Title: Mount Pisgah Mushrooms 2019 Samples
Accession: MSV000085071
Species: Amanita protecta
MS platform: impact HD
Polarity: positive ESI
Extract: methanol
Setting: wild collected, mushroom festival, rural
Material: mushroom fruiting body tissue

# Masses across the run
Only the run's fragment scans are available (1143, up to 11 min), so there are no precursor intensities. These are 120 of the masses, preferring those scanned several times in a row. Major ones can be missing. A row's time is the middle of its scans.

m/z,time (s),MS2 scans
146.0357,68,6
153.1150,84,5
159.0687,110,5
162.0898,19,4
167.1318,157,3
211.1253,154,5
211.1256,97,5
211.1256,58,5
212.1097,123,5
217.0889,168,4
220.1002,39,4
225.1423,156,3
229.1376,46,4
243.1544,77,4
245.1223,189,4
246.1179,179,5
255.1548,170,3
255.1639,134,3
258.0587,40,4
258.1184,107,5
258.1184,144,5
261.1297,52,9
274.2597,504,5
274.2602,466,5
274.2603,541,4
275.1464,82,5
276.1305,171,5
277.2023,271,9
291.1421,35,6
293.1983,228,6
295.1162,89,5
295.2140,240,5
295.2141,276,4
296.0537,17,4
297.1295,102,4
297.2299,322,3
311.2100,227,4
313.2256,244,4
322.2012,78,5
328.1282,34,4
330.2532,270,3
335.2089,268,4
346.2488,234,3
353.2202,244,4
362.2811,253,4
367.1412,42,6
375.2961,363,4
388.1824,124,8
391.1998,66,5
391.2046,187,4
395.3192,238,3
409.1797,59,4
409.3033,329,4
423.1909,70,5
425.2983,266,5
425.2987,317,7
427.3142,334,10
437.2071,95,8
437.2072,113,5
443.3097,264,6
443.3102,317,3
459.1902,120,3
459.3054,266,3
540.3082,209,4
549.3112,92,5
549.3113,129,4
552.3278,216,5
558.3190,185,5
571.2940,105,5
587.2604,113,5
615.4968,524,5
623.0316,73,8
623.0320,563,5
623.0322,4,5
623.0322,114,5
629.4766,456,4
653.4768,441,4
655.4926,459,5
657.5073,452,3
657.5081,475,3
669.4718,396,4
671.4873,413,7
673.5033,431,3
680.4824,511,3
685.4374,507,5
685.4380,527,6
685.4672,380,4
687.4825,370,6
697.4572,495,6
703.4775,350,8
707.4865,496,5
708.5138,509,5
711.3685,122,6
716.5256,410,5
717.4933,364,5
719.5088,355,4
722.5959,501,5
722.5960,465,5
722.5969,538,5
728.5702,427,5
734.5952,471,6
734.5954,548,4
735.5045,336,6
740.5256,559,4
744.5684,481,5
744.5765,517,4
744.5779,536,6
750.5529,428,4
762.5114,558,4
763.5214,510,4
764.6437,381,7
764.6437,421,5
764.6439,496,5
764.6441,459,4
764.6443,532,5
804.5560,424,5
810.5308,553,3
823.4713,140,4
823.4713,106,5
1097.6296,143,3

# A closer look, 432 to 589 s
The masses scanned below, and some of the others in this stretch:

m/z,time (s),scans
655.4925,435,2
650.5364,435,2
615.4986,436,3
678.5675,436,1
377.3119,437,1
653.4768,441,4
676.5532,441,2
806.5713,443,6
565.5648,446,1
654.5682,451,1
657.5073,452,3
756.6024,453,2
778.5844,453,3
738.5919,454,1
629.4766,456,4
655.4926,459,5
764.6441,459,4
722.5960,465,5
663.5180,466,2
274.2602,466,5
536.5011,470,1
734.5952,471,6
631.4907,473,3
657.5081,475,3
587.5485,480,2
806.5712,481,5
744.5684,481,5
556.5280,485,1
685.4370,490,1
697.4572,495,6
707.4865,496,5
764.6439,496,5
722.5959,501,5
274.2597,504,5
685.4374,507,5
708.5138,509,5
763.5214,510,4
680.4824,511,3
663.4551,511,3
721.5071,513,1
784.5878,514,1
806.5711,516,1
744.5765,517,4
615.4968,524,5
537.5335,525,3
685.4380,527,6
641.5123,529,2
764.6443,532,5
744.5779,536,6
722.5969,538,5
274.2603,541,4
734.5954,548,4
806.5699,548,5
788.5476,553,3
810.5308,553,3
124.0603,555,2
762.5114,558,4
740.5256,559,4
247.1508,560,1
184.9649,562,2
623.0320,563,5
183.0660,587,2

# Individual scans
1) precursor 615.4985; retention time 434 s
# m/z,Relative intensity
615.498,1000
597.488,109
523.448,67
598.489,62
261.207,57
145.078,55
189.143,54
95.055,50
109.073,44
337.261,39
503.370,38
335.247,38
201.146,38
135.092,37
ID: Precursor loses H2O to 597.488. Low-mass fragments fit 135.092 C8H11N2+. No confident formula. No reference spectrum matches.

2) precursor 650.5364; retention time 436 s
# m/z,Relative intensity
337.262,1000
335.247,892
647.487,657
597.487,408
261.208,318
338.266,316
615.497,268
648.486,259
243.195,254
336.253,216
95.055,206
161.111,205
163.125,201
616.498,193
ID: Precursor loses H2O + NH3 to 615.497. No confident formula. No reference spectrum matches.

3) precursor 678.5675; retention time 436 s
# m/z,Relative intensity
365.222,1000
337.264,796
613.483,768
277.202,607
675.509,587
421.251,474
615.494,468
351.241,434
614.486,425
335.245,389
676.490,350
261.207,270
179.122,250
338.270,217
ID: No confident formula. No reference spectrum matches.

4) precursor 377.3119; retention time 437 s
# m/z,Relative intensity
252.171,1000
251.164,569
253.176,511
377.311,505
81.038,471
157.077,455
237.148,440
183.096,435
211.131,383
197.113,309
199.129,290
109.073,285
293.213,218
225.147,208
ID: No confident formula. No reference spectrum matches.

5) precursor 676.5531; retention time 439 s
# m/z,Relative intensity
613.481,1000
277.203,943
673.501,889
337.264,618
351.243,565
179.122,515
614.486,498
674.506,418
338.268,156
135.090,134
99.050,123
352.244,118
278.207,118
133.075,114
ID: Low-mass fragments fit 133.075 C8H9N2+. No confident formula. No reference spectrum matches.

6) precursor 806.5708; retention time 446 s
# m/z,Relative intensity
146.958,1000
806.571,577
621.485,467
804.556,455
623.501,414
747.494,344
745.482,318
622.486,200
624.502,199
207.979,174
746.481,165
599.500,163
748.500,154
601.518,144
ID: Best ion formula, uncertain: C46H81NO8P+. (p = 0.67).
Annotated peaks:
  599.500: C39H67O4+
  601.518: C39H69O4+
  747.494: C43H72O8P+ loss of C3H9N
  806.571: precursor

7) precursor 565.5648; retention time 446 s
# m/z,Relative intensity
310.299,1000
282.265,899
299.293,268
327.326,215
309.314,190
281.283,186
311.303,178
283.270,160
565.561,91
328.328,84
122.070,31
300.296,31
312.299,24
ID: Tentative formulas, best first: C36H73N2O2+, score 0.14. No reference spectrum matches.

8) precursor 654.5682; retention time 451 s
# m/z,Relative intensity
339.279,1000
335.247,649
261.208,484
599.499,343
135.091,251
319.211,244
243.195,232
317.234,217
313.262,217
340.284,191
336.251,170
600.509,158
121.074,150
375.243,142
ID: Low-mass fragments fit 135.091 C8H11N2+. No confident formula. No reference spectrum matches.

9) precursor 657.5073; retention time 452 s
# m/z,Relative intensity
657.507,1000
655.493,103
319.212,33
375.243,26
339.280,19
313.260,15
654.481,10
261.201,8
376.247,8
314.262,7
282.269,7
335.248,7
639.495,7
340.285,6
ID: Best ion formula, uncertain: C39H70NaO6+. The call may need more than this one scan.

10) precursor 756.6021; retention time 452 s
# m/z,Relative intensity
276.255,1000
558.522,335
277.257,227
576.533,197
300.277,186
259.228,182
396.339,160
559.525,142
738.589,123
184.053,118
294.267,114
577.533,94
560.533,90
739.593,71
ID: Likely the lipid HexCer 37:2;O3 (C43H81NO9, [M+H]+). This scan alone may not settle the call. (p = 0.73).
Annotated peaks:
  259.228: C15H31O3+
  276.255: C15H34NO3+
  396.339: C28H44O+•
  576.533: C37H70NO3+ loss of C6H12O6
  577.533: C41H69O+
  738.589: C43H80NO8+ loss of H2O

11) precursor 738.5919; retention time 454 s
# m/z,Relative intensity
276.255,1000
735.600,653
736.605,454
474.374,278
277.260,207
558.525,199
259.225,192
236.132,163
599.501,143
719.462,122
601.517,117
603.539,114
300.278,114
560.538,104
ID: Comes out with scan 10, and together they fit one molecule, C43H81NO9, as [M+H]+ there and [M+H-H2O]+ here. That would make the ion C43H80NO8+.

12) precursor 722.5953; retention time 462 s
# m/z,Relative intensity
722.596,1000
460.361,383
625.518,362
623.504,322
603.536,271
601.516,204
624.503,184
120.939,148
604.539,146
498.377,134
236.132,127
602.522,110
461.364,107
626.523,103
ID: No confident formula. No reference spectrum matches.

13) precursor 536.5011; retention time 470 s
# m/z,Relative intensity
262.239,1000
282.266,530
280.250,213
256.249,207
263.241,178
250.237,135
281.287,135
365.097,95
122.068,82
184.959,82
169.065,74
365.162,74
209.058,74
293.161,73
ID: No confident formula. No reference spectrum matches.

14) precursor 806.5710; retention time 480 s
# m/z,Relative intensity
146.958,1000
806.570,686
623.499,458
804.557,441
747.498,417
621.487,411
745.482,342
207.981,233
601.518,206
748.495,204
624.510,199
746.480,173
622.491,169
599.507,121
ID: Best ion formula, uncertain: C46H81NO8P+.

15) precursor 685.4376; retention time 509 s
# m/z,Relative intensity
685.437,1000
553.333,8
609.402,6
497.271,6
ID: Best ion formula, uncertain: C42H63NaO4P+. Another ion of the same compound would help confirm this.

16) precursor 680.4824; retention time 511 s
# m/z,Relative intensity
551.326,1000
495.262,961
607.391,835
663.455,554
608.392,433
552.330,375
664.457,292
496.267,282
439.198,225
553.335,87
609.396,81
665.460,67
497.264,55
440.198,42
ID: [M+NH4]+ of C42H63O4P, probably Tris(2,4-di-tert-butylphenyl)phosphate, CC(C)(C)c1ccc(OP(=O)(Oc2ccc(C(C)(C)C)cc2C(C)(C)C)Oc2ccc(C(C)(C)C)cc2C(C)(C)C)c(C(C)(C)C)c1.

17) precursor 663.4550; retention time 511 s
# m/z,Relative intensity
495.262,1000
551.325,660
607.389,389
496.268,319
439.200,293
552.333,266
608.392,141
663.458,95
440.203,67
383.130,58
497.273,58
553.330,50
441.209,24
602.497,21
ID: Appears at about the same time as scan 16, and together they fit one molecule, C42H63O4P, as [M+NH4]+ there and [M+H]+ here. The ion is then C42H64O4P+.

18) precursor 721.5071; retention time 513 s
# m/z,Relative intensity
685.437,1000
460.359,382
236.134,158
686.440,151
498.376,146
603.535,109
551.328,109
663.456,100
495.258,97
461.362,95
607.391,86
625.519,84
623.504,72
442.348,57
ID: Best ion formula, uncertain: C44H70N2O4P+. Another ion of the same compound would help confirm this. Some main peaks are unassigned, so the spectrum may be mixed.

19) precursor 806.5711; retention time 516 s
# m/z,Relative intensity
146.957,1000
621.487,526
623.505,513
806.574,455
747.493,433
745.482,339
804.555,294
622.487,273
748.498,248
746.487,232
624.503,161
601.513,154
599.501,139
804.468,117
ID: Best ion formula, uncertain: C46H81NO8P+. (p = 0.67).
Annotated peaks:
  599.501: C39H67O4+
  623.505: C41H67O4+ loss of C5H14NO4P
  746.487: C43H71O8P+•
  747.493: C43H72O8P+ loss of C3H9N
  806.574: precursor

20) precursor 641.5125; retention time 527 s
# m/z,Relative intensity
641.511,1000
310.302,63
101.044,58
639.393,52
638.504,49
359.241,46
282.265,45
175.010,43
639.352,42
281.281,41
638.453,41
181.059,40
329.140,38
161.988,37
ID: Best ion formula, uncertain: C39H70NaO5+. This scan alone may not settle the call.

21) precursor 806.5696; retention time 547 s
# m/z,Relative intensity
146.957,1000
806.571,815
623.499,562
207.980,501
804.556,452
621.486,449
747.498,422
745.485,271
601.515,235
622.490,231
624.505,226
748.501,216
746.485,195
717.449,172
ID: Best ion formula, uncertain: C46H81NO8P+. (p = 0.67).
Annotated peaks:
  623.499: C34H72O7P+ loss of C12H9NO
  746.485: C43H71O8P+•
  747.498: C43H72O8P+ loss of C3H9N
  748.501: C43H73O8P+•
  806.571: precursor

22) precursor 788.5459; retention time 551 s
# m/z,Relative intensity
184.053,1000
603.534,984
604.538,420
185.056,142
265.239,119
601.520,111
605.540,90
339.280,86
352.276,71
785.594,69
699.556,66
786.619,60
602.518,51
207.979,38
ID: [M+H]+ of PS 36:2, C42H78NO10P (rule-based lipid annotation).
Annotated peaks:
  601.520: C39H69O4+ loss of C3H10NO6P
  603.534: C39H71O4+ loss of C3H8NO6P

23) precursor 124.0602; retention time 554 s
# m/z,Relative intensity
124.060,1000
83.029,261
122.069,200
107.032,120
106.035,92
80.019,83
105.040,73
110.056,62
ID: Best ion formula, uncertain: C2H7N5Na+. This scan alone may not settle the call.

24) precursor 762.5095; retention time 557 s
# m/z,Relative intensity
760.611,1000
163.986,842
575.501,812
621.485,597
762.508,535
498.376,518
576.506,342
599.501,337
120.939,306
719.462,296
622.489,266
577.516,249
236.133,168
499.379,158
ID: Ion formula C41H74NNaO8P+; adduct and structure open. Another ion of the same compound would help confirm this.

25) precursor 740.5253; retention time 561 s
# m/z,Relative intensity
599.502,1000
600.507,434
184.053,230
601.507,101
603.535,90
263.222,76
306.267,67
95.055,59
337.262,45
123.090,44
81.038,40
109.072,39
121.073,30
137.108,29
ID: [M+H]+ of PE 36:4, C41H74NO8P (rule-based lipid annotation).
Annotated peaks:
  263.222: C14H31O4+
  599.502: C39H67O4+ loss of C2H8NO4P
  603.535: C39H71O4+ loss of C2H4NO4P

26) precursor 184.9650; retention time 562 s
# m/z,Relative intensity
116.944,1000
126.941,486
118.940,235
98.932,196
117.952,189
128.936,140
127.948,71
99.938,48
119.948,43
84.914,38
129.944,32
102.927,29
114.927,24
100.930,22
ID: Reads as inorganic or metal-containing ion. (p = 0.80)

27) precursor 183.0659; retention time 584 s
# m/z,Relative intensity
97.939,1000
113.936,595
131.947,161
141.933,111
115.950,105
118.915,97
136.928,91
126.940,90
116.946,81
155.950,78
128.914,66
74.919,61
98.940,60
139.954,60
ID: Reads as inorganic or metal-containing ion. (p = 0.80)

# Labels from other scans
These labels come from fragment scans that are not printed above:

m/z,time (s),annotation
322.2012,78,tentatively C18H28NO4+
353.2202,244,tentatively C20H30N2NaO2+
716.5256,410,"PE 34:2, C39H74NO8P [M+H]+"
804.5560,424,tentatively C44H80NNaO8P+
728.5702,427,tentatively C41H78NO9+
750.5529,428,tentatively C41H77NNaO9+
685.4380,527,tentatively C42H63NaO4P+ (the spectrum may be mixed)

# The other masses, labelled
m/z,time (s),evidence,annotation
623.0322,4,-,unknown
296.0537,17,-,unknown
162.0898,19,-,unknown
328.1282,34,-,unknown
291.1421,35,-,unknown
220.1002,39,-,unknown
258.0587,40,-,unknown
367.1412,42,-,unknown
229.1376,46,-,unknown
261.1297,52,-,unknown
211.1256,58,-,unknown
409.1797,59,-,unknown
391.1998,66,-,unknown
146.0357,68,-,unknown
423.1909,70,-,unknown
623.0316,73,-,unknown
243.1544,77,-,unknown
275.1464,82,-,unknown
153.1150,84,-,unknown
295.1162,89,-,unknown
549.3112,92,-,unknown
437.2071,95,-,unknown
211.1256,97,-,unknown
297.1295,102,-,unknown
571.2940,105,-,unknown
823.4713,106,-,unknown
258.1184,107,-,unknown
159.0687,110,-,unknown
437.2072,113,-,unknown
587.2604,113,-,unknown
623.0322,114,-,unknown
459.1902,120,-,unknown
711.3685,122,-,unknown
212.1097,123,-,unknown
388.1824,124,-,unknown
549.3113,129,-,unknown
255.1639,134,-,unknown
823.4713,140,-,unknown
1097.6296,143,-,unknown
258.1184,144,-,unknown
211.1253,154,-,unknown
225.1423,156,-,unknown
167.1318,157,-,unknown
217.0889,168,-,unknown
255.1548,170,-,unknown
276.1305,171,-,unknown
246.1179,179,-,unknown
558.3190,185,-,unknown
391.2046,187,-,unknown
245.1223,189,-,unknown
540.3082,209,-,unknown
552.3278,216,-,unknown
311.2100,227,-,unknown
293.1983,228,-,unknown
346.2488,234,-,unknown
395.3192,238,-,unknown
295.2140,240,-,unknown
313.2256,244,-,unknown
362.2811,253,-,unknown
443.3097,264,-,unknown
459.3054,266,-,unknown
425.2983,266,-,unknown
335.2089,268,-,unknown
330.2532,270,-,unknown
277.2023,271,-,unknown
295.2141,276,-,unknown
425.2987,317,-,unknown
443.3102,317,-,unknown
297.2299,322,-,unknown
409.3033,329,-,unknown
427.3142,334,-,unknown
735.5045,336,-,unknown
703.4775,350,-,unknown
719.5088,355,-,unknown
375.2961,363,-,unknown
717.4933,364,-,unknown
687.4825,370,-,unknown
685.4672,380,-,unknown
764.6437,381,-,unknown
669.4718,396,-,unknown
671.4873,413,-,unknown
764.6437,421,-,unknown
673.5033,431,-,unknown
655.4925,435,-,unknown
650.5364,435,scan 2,unknown
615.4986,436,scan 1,unknown
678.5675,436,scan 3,unknown
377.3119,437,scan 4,unknown
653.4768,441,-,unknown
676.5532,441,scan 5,unknown
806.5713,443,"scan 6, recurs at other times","tentatively C46H81NO8P+ (perhaps background, or a peak's tail)"
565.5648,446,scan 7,unknown
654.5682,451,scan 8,unknown
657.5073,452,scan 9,tentatively C39H70NaO6+
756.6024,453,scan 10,"likely HexCer 37:2;O3, C43H81NO9 [M+H]+"
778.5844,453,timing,probably [M+Na]+ of the molecule that gives 756.6024 (likely HexCer 37:2;O3)
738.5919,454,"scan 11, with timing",probably [M+H-H2O]+ of the molecule that gives 756.6024 (likely HexCer 37:2;O3)
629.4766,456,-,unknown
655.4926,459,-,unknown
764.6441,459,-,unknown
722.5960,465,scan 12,unknown
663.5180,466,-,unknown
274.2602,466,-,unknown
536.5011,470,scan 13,unknown
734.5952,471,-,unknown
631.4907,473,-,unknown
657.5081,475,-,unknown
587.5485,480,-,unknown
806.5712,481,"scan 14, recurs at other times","tentatively C46H81NO8P+ (perhaps background, or a peak's tail)"
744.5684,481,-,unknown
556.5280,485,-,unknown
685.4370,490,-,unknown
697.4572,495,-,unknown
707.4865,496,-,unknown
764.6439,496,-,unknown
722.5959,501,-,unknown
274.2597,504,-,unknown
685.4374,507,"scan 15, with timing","probably [M+Na]+ of the molecule that gives 680.4824 (likely Tris(2,4-di-tert-butylphenyl)phosphate), usually a lab contaminant"
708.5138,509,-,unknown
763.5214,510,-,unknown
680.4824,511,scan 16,"likely Tris(2,4-di-tert-butylphenyl)phosphate, C42H63O4P [M+NH4]+, usually a lab contaminant"
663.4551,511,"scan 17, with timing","probably [M+H]+ of the molecule that gives 680.4824 (likely Tris(2,4-di-tert-butylphenyl)phosphate), usually a lab contaminant"
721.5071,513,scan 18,tentatively C44H70N2O4P+ (the spectrum may be mixed)
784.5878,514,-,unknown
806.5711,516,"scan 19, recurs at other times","tentatively C46H81NO8P+ (perhaps background, or a peak's tail)"
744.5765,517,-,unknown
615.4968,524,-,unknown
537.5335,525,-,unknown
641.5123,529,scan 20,tentatively C39H70NaO5+
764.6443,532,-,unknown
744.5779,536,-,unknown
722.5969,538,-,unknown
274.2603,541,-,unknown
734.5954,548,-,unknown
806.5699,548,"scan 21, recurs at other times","tentatively C46H81NO8P+ (perhaps background, or a peak's tail)"
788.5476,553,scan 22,"PS 36:2, C42H78NO10P [M+H]+"
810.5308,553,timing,probably [M+Na]+ of the molecule that gives 788.5476 (PS 36:2)
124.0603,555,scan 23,tentatively C2H7N5Na+
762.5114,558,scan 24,probably C41H74NNaO8P+
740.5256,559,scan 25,"PE 36:4, C41H74NO8P [M+H]+"
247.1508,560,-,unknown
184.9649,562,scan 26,probably an inorganic or metal-containing ion
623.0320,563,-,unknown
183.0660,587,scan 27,probably an inorganic or metal-containing ion

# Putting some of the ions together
- At 453 s, 3 masses probably come from one molecule, likely HexCer 37:2;O3 (C43H81NO9): 756.6024 [M+H]+, 778.5844 [M+Na]+ and 738.5919 [M+H-H2O]+.
- At 511 s, 3 masses probably come from one molecule, likely Tris(2,4-di-tert-butylphenyl)phosphate (C42H63O4P), usually a lab contaminant: 680.4824 [M+NH4]+, 663.4551 [M+H]+ and 685.4374 [M+Na]+.
- At 553 s, 2 masses probably come from one molecule, PS 36:2 (C42H78NO10P): 788.5476 [M+H]+ and 810.5308 [M+Na]+.